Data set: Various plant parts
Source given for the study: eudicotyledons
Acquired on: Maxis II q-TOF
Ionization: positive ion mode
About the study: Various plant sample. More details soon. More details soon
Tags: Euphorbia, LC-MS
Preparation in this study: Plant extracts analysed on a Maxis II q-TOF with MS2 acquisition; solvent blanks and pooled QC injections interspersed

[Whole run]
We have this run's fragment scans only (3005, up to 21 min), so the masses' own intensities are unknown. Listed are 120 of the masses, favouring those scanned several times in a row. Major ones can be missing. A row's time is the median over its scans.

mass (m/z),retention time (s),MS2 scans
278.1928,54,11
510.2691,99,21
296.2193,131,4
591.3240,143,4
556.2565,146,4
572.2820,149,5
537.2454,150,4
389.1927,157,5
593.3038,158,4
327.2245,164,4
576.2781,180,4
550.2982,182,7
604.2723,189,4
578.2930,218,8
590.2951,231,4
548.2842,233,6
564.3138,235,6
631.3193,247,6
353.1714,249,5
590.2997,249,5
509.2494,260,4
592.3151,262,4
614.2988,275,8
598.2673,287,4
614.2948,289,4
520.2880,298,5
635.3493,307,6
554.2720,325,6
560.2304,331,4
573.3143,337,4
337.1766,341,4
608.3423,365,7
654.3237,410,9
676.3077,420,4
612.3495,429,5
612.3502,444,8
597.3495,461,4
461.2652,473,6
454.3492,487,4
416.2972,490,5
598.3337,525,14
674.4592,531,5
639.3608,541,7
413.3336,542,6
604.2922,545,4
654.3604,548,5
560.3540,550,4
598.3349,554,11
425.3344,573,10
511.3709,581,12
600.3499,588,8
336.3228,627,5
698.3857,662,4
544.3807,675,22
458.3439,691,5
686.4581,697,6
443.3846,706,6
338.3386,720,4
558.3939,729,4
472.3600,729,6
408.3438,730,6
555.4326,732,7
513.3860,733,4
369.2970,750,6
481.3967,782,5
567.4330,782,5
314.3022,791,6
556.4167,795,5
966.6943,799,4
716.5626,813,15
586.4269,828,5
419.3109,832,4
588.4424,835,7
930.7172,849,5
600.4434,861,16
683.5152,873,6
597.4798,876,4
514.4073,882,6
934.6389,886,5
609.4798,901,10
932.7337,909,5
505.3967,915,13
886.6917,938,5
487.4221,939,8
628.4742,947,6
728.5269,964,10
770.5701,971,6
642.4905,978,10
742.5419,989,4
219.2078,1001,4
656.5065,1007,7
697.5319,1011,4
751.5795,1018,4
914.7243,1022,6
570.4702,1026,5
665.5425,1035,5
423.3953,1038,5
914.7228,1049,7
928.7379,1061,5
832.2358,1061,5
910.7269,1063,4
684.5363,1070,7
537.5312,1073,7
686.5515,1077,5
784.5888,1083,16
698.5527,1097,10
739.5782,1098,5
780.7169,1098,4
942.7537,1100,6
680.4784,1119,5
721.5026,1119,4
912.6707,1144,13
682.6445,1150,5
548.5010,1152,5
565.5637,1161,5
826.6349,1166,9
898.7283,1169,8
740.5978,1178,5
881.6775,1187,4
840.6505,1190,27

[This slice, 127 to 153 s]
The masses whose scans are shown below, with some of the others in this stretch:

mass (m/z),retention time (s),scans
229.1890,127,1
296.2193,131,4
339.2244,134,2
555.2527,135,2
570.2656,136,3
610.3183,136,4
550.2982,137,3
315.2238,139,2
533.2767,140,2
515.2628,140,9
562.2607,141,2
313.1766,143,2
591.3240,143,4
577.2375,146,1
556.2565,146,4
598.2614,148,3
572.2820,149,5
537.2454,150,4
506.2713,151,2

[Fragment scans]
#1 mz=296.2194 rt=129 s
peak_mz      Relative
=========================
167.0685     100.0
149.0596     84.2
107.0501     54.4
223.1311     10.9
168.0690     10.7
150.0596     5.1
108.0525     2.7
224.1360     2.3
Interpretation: Tentative composition C17H30NO3+.
Peak formulas, by exact mass:
  107.0501: C7H7O+ loss of C10H23NO2
  149.0596: C9H9O2+
  167.0685: C9H11O3+ loss of C8H19N
  223.1311: C13H19O3+ loss of C4H11N

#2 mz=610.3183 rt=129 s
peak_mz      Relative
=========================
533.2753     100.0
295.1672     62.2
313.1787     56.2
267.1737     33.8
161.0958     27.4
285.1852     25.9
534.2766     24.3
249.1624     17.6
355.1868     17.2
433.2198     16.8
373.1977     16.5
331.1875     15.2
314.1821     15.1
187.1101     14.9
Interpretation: Ion C31H48NO11+, likely [M+NH4]+ of C31H44O11; structure open. A better scan would help confirm this.
Peak formulas, by exact mass:
  161.0958: C11H13O+
  187.1101: C13H15O+
  249.1624: C19H21+
  267.1737: C19H23O+
  285.1852: C19H25O2+
  295.1672: C20H23O2+
  313.1787: C20H25O3+
  331.1875: C20H27O4+
  355.1868: C22H27O4+
  373.1977: C22H29O5+
  433.2198: C24H33O7+ loss of C7H15NO4
  533.2753: C29H41O9+ loss of C2H7NO2

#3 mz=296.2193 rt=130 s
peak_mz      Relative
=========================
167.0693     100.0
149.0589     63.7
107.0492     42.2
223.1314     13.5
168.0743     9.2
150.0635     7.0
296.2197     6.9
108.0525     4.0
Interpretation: Tentative composition C17H30NO3+.
Peak formulas, by exact mass:
  107.0492: C7H7O+ loss of C10H23NO2
  149.0589: C9H9O2+
  167.0693: C9H11O3+ loss of C8H19N
  223.1314: C13H19O3+ loss of C4H11N
  296.2197: C17H30NO3+ precursor

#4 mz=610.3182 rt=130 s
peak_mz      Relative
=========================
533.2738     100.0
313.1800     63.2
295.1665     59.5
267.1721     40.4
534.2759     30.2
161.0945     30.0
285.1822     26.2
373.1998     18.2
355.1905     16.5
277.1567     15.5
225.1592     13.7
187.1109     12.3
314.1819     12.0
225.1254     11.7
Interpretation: Ion C31H48NO11+, likely [M+NH4]+ of C31H44O11; structure open.
Peak formulas, by exact mass:
  161.0945: C11H13O+
  187.1109: C13H15O+
  225.1254: C16H17O+
  267.1721: C19H23O+
  277.1567: C20H21O+
  285.1822: C19H25O2+
  295.1665: C20H23O2+
  313.1800: C20H25O3+
  355.1905: C22H27O4+
  373.1998: C22H29O5+
  533.2738: C29H41O9+ loss of C2H7NO2

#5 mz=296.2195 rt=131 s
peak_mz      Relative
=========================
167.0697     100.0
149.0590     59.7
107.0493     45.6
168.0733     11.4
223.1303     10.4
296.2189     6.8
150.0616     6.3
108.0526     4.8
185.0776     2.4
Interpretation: Tentative composition C17H30NO3+.
Peak formulas, by exact mass:
  107.0493: C7H7O+ loss of C10H23NO2
  149.0590: C9H9O2+
  167.0697: C9H11O3+ loss of C8H19N
  223.1303: C13H19O3+ loss of C4H11N
  296.2189: C17H30NO3+ precursor

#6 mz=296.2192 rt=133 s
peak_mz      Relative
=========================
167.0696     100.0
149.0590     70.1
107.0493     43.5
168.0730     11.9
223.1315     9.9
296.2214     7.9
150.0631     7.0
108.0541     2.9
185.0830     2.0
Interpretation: Tentative composition C17H30NO3+.
Peak formulas, by exact mass:
  107.0493: C7H7O+ loss of C10H23NO2
  149.0590: C9H9O2+
  167.0696: C9H11O3+ loss of C8H19N
  223.1315: C13H19O3+ loss of C4H11N
  296.2214: C17H30NO3+ precursor

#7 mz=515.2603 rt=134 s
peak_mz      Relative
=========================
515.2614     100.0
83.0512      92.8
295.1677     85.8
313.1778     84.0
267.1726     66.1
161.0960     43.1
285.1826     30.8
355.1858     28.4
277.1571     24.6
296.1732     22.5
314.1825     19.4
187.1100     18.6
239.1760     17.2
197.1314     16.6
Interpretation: Tentative composition C29H39O8+.
Peak formulas, by exact mass:
  161.0960: C11H13O+
  187.1100: C13H15O+
  197.1314: C15H17+
  267.1726: C19H23O+
  277.1571: C20H21O+
  285.1826: C19H25O2+
  295.1677: C20H23O2+
  313.1778: C20H25O3+
  355.1858: C22H27O4+ loss of C7H12O4
  515.2614: C29H39O8+ precursor

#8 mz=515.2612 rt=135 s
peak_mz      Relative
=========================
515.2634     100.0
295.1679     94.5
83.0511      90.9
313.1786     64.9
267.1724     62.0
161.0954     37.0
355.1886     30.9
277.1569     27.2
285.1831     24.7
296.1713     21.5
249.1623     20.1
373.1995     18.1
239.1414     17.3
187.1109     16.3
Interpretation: Tentative composition C29H39O8+. Class: Prenol lipids.
Peak formulas, by exact mass:
  161.0954: C11H13O+
  187.1109: C13H15O+
  239.1414: C17H19O+
  249.1623: C19H21+
  267.1724: C19H23O+
  277.1569: C20H21O+
  285.1831: C19H25O2+
  295.1679: C20H23O2+
  313.1786: C20H25O3+
  355.1886: C22H27O4+ loss of C7H12O4
  373.1995: C22H29O5+ loss of C7H10O3
  515.2634: C29H39O8+ precursor

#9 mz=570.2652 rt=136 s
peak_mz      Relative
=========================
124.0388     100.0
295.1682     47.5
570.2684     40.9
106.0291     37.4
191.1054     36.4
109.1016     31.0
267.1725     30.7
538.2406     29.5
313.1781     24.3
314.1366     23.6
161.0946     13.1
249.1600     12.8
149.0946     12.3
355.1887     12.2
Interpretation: Precursor loses CH4O to 538.2406. Low-mass fragments fit 109.1016 C8H13+.

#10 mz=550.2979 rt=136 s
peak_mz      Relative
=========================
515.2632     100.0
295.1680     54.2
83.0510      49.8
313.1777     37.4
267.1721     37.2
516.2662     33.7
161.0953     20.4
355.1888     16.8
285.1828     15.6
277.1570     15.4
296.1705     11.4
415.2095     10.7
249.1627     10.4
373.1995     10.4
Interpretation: [M+NH4]+ of C29H40O9; a weak lead is CC=C(C)C(=O)OC1C(C)=CC23OC2(CC(C)C3OC(C)=O)C(=O)C(C)C(OC(C)=O)C2C(C1O)C2(C)C or something close to it. Class: Prenol lipids.
Peak formulas, by exact mass:
  161.0953: C11H13O+
  249.1627: C19H21+
  267.1721: C19H23O+
  277.1570: C20H21O+
  285.1828: C19H25O2+
  295.1680: C20H23O2+
  313.1777: C20H25O3+
  355.1888: C22H27O4+ loss of C7H17NO5
  373.1995: C22H29O5+ loss of C7H15NO4
  415.2095: C24H31O6+ loss of C5H13NO3
  515.2632: C29H39O8+ loss of H2O + NH3
Structure candidates for C29H40O9 [M+NH4]+, most likely first:
  CC=C(C)C(=O)OC1C(C)=CC23OC2(CC(C)C3OC(C)=O)C(=O)C(C)C(OC(C)=O)C2C(C1O)C2(C)C (0.12)
  CC=C(C)C(=O)OC1C(O)C(C)=CC23OC2(CC(C)C3OC(C)=O)C(=O)C(C)C(OC(C)=O)C2C1C2(C)C (0.06)
  other (0.82)

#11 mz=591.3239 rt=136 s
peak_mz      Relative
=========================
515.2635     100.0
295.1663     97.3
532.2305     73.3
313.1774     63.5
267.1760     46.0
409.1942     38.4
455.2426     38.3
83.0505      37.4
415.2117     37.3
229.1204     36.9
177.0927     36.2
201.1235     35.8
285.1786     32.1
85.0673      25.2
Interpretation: Tentative composition C31H47N2O9+. Another ion of the same compound would help confirm this.
Peak formulas, by exact mass:
  83.0505: C5H7O+
  177.0927: C11H13O2+
  201.1235: C9H17N2O3+
  267.1760: C19H23O+
  285.1786: C14H25N2O4+
  409.1942: C20H29N2O7+ loss of C11H18O2
  415.2117: C24H31O6+ loss of C7H16N2O3
  515.2635: C29H39O8+ loss of C2H8N2O

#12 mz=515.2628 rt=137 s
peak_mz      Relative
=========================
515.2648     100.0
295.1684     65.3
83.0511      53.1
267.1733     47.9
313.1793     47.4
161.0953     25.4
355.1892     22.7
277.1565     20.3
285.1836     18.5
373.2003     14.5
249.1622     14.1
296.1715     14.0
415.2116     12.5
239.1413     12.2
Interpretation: Tentative composition C29H39O8+. Class: Prenol lipids.
Peak formulas, by exact mass:
  161.0953: C11H13O+
  239.1413: C17H19O+
  249.1622: C19H21+
  267.1733: C19H23O+
  277.1565: C20H21O+
  285.1836: C19H25O2+
  295.1684: C20H23O2+
  313.1793: C20H25O3+
  355.1892: C22H27O4+ loss of C7H12O4
  373.2003: C22H29O5+ loss of C7H10O3
  415.2116: C24H31O6+ loss of C5H8O2
  515.2648: C29H39O8+ precursor

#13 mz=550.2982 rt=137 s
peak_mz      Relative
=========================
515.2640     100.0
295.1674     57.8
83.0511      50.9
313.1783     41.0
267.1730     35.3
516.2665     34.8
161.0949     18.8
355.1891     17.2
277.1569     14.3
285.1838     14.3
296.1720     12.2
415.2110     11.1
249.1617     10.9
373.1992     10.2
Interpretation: [M+NH4]+ of C29H40O9; a weak lead is CC=C(C)C(=O)OC1C(C)=CC23OC2(CC(C)C3OC(C)=O)C(=O)C(C)C(OC(C)=O)C2C(C1O)C2(C)C or something close to it. Class: Prenol lipids.
Peak formulas, by exact mass:
  161.0949: C11H13O+
  249.1617: C19H21+
  267.1730: C19H23O+
  277.1569: C20H21O+
  285.1838: C19H25O2+
  295.1674: C20H23O2+
  313.1783: C20H25O3+
  355.1891: C22H27O4+ loss of C7H17NO5
  373.1992: C22H29O5+ loss of C7H15NO4
  415.2110: C24H31O6+ loss of C5H13NO3
  515.2640: C29H39O8+ loss of H2O + NH3
Structure candidates for C29H40O9 [M+NH4]+, most likely first:
  CC=C(C)C(=O)OC1C(C)=CC23OC2(CC(C)C3OC(C)=O)C(=O)C(C)C(OC(C)=O)C2C(C1O)C2(C)C (0.12)
  CC=C(C)C(=O)OC1C(O)C(C)=CC23OC2(CC(C)C3OC(C)=O)C(=O)C(C)C(OC(C)=O)C2C1C2(C)C (0.06)
  other (0.82)

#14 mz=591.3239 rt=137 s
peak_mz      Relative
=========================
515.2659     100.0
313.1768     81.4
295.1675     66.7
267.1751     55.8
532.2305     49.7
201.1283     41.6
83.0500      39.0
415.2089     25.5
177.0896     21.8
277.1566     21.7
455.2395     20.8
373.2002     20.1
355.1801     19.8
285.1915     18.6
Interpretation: Tentative composition C31H47N2O9+. Another ion of the same compound would help confirm this.
Peak formulas, by exact mass:
  83.0500: C5H7O+
  177.0896: C11H13O2+
  201.1283: C14H17O+
  267.1751: C19H23O+
  515.2659: C29H39O8+ loss of C2H8N2O

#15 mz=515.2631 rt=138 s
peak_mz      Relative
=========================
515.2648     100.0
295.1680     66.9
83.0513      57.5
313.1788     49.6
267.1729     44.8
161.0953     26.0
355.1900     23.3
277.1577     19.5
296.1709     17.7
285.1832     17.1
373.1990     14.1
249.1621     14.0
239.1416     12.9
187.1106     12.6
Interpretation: Tentative composition C29H39O8+. Class: Prenol lipids.
Peak formulas, by exact mass:
  161.0953: C11H13O+
  187.1106: C13H15O+
  239.1416: C17H19O+
  249.1621: C19H21+
  267.1729: C19H23O+
  277.1577: C20H21O+
  285.1832: C19H25O2+
  295.1680: C20H23O2+
  313.1788: C20H25O3+
  355.1900: C22H27O4+ loss of C7H12O4
  373.1990: C22H29O5+ loss of C7H10O3
  515.2648: C29H39O8+ precursor

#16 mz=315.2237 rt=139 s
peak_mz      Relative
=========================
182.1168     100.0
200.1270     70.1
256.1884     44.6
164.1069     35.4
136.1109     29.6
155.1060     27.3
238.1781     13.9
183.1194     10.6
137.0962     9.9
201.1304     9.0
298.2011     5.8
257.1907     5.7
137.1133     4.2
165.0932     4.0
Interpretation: Ion C16H31N2O4+, likely [M+NH4]+ of C16H27NO4; structure open.
Peak formulas, by exact mass:
  136.1109: C9H14N+ loss of C7H17NO4
  137.0962: C9H13O+ loss of C7H18N2O3
  155.1060: C9H15O2+ loss of C7H16N2O2
  164.1069: C10H14NO+
  182.1168: C10H16NO2+ loss of C6H15NO2
  200.1270: C10H18NO3+ loss of C6H13NO
  238.1781: C14H24NO2+ loss of C2H7NO2
  256.1884: C14H26NO3+ loss of C2H5NO
  298.2011: C16H28NO4+ loss of NH3

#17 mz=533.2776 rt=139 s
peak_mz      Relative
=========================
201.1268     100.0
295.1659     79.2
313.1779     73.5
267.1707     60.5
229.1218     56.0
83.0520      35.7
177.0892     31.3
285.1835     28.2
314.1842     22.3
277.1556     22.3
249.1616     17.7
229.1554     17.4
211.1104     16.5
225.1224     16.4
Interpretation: Tentative composition C29H41O9+.
Peak formulas, by exact mass:
  177.0892: C11H13O2+
  201.1268: C14H17O+
  211.1104: C15H15O+
  229.1218: C15H17O2+
  249.1616: C19H21+
  267.1707: C19H23O+
  277.1556: C20H21O+
  285.1835: C19H25O2+
  295.1659: C20H23O2+
  313.1779: C20H25O3+

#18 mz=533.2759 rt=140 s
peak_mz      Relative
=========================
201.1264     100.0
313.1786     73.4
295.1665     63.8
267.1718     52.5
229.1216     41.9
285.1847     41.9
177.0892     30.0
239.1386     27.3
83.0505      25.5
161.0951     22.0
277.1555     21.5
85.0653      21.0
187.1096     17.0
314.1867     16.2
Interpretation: Tentative composition C29H41O9+.
Peak formulas, by exact mass:
  83.0505: C5H7O+
  85.0653: C5H9O+
  161.0951: C11H13O+
  177.0892: C11H13O2+
  187.1096: C13H15O+
  201.1264: C14H17O+
  229.1216: C15H17O2+
  267.1718: C19H23O+
  277.1555: C20H21O+
  285.1847: C19H25O2+
  295.1665: C20H23O2+
  313.1786: C20H25O3+

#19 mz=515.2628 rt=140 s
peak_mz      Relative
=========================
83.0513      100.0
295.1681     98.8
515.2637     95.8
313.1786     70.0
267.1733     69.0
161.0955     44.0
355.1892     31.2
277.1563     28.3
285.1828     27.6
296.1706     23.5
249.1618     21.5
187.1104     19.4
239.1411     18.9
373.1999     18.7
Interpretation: Tentative composition C29H39O8+. Class: Prenol lipids.
Peak formulas, by exact mass:
  161.0955: C11H13O+
  187.1104: C13H15O+
  239.1411: C17H19O+
  249.1618: C19H21+
  267.1733: C19H23O+
  277.1563: C20H21O+
  285.1828: C19H25O2+
  295.1681: C20H23O2+
  313.1786: C20H25O3+
  355.1892: C22H27O4+ loss of C7H12O4
  373.1999: C22H29O5+ loss of C7H10O3
  515.2637: C29H39O8+ precursor

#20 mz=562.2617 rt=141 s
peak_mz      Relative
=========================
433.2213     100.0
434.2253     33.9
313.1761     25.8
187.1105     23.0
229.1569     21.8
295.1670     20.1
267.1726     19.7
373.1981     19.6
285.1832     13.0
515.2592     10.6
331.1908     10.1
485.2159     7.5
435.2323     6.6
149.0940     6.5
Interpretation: Candidate ion formulas, none certain: C27H41NNaO10+ 0.11. Precursor loses C5H7NO3 to 433.2213.

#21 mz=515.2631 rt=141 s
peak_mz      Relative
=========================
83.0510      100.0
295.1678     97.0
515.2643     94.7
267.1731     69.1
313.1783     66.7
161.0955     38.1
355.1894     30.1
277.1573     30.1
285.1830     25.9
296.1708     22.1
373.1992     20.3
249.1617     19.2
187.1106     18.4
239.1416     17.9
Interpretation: Tentative composition C29H39O8+. Class: Prenol lipids.
Peak formulas, by exact mass:
  161.0955: C11H13O+
  187.1106: C13H15O+
  239.1416: C17H19O+
  249.1617: C19H21+
  267.1731: C19H23O+
  277.1573: C20H21O+
  285.1830: C19H25O2+
  295.1678: C20H23O2+
  313.1783: C20H25O3+
  355.1894: C22H27O4+ loss of C7H12O4
  373.1992: C22H29O5+ loss of C7H10O3
  515.2643: C29H39O8+ precursor

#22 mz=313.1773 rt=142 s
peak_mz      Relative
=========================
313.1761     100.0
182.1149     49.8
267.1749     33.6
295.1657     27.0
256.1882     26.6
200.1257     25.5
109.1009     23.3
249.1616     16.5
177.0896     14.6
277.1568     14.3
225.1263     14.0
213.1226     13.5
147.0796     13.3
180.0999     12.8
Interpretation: Tentative composition C20H25O3+. A better scan would help confirm this.
Peak formulas, by exact mass:
  109.1009: C8H13+
  147.0796: C10H11O+ loss of C10H14O2
  177.0896: C11H13O2+ loss of C9H12O
  225.1263: C16H17O+ loss of C4H8O2
  249.1616: C19H21+ loss of CH2O2 + H2O
  267.1749: C19H23O+ loss of CH2O2
  277.1568: C20H21O+ loss of 2 H2O
  295.1657: C20H23O2+ loss of H2O
  313.1761: C20H25O3+ precursor

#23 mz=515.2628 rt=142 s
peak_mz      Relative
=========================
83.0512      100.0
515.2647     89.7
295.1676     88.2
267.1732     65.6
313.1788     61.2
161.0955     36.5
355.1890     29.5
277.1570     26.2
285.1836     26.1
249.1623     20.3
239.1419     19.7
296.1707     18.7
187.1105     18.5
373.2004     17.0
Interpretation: Tentative composition C29H39O8+. Class: Prenol lipids.
Peak formulas, by exact mass:
  161.0955: C11H13O+
  187.1105: C13H15O+
  239.1419: C17H19O+
  249.1623: C19H21+
  267.1732: C19H23O+
  277.1570: C20H21O+
  285.1836: C19H25O2+
  295.1676: C20H23O2+
  313.1788: C20H25O3+
  355.1890: C22H27O4+ loss of C7H12O4
  373.2004: C22H29O5+ loss of C7H10O3
  515.2647: C29H39O8+ precursor

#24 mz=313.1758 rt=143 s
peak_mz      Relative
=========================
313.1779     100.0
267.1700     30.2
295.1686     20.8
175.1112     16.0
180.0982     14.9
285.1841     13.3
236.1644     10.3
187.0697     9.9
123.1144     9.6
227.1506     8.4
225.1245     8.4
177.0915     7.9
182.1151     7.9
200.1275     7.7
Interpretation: Tentative composition C20H25O3+. A better scan would help confirm this.

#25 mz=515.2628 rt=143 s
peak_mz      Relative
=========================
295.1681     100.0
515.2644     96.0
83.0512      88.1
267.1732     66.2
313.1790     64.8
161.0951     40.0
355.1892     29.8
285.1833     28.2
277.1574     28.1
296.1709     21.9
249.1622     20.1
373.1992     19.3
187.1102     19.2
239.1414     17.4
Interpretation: Tentative composition C29H39O8+.
Peak formulas, by exact mass:
  161.0951: C11H13O+
  187.1102: C13H15O+
  239.1414: C17H19O+
  249.1622: C19H21+
  267.1732: C19H23O+
  277.1574: C20H21O+
  285.1833: C19H25O2+
  295.1681: C20H23O2+
  313.1790: C20H25O3+
  355.1892: C22H27O4+ loss of C7H12O4
  373.1992: C22H29O5+ loss of C7H10O3
  515.2644: C29H39O8+ precursor

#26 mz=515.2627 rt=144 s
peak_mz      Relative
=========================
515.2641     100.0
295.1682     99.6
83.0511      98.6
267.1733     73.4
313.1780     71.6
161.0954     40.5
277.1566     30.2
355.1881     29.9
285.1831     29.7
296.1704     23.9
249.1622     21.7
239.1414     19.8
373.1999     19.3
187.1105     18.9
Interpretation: Tentative composition C29H39O8+. Class: Prenol lipids.
Peak formulas, by exact mass:
  161.0954: C11H13O+
  187.1105: C13H15O+
  239.1414: C17H19O+
  249.1622: C19H21+
  267.1733: C19H23O+
  277.1566: C20H21O+
  285.1831: C19H25O2+
  295.1682: C20H23O2+
  313.1780: C20H25O3+
  355.1881: C22H27O4+ loss of C7H12O4
  373.1999: C22H29O5+ loss of C7H10O3
  515.2641: C29H39O8+ precursor

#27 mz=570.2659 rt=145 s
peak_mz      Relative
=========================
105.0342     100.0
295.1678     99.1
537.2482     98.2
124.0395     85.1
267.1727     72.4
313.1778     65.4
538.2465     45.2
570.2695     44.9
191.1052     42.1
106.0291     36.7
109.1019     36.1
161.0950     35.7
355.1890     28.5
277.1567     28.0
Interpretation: Candidate ion formulas, none certain: C24H45NO12P+ 0.12. Low-mass fragments fit 109.1019 C8H13+.

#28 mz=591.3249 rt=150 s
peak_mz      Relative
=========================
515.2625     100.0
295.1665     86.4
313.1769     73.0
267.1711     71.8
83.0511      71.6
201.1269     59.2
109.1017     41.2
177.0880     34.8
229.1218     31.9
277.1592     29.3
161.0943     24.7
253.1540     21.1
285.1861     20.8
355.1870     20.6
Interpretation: Tentative composition C31H47N2O9+. Another ion of the same compound would help confirm this.
Peak formulas, by exact mass:
  109.1017: C8H13+
  161.0943: C11H13O+
  177.0880: C6H13N2O4+
  201.1269: C14H17O+
  229.1218: C15H17O2+
  253.1540: C13H21N2O3+
  277.1592: C20H21O+
  285.1861: C19H25O2+
  515.2625: C29H39O8+ loss of C2H8N2O

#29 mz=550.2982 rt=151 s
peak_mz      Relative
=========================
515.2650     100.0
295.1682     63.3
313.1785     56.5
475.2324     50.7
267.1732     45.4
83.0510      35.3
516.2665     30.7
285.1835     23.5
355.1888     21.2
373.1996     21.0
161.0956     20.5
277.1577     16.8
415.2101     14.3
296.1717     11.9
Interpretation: [M+NH4]+ of C29H40O9; a weak lead is CC=C(C)C(=O)OC1C(C)=CC23OC2(CC(C)C3OC(C)=O)C(=O)C(C)C(OC(C)=O)C2C(C1O)C2(C)C or something close to it.
Peak formulas, by exact mass:
  161.0956: C11H13O+
  267.1732: C19H23O+
  277.1577: C20H21O+
  285.1835: C19H25O2+
  295.1682: C20H23O2+
  313.1785: C20H25O3+
  355.1888: C22H27O4+ loss of C7H17NO5
  373.1996: C22H29O5+ loss of C7H15NO4
  415.2101: C24H31O6+ loss of C5H13NO3
  475.2324: C26H35O8+ loss of C3H9NO
  515.2650: C29H39O8+ loss of H2O + NH3
Structure candidates for C29H40O9 [M+NH4]+, most likely first:
  CC=C(C)C(=O)OC1C(C)=CC23OC2(CC(C)C3OC(C)=O)C(=O)C(C)C(OC(C)=O)C2C(C1O)C2(C)C (0.11)
  CC=C(C)C(=O)OC1C(O)C(C)=CC23OC2(CC(C)C3OC(C)=O)C(=O)C(C)C(OC(C)=O)C2C1C2(C)C (0.06)
  other (0.83)

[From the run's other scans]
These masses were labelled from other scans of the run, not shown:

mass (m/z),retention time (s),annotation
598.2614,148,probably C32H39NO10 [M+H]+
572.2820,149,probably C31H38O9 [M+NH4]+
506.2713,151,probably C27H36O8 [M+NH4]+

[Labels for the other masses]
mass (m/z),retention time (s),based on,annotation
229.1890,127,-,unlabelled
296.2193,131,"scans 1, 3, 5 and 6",tentatively C17H30NO3+
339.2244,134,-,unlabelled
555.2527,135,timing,probably [M+Na]+ of the molecule that gives 550.2982 (C29H40O9)
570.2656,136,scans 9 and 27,unlabelled
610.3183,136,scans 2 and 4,probably C31H44O11 [M+NH4]+
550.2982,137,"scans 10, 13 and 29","tentatively CC=C(C)C(=O)OC1C(C)=CC23OC2(CC(C)C3OC(C)=O)C(=O)C(C)C(OC(C)=O)C2C(C1O)C2(C)C or an isomer, C29H40O9 [M+NH4]+"
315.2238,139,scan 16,probably C16H27NO4 [M+NH4]+
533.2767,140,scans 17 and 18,tentatively C29H41O9+
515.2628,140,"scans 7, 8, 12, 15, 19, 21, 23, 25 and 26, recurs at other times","tentatively C29H39O8+ (perhaps background, or a peak's tail)"
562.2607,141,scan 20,unlabelled
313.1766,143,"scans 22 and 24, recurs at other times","tentatively C20H25O3+ (perhaps background, or a peak's tail)"
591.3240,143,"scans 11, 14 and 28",tentatively C31H47N2O9+
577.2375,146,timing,probably [M+Na]+ of the molecule that gives 572.2820 (C31H38O9)
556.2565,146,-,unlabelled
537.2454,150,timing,probably [M+H-H2O]+ of the molecule that gives 572.2820 (C31H38O9)

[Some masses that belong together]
- At 137 s, 2 masses probably come from one molecule, tentatively CC=C(C)C(=O)OC1C(C)=CC23OC2(CC(C)C3OC(C)=O)C(=O)C(C)C(OC(C)=O)C2C(C1O)C2(C)C or an isomer (C29H40O9): 550.2982 [M+NH4]+ and 555.2527 [M+Na]+.
- At 149 s, 3 masses probably come from one molecule, C31H38O9: 572.2820 [M+NH4]+, 577.2375 [M+Na]+ and 537.2454 [M+H-H2O]+.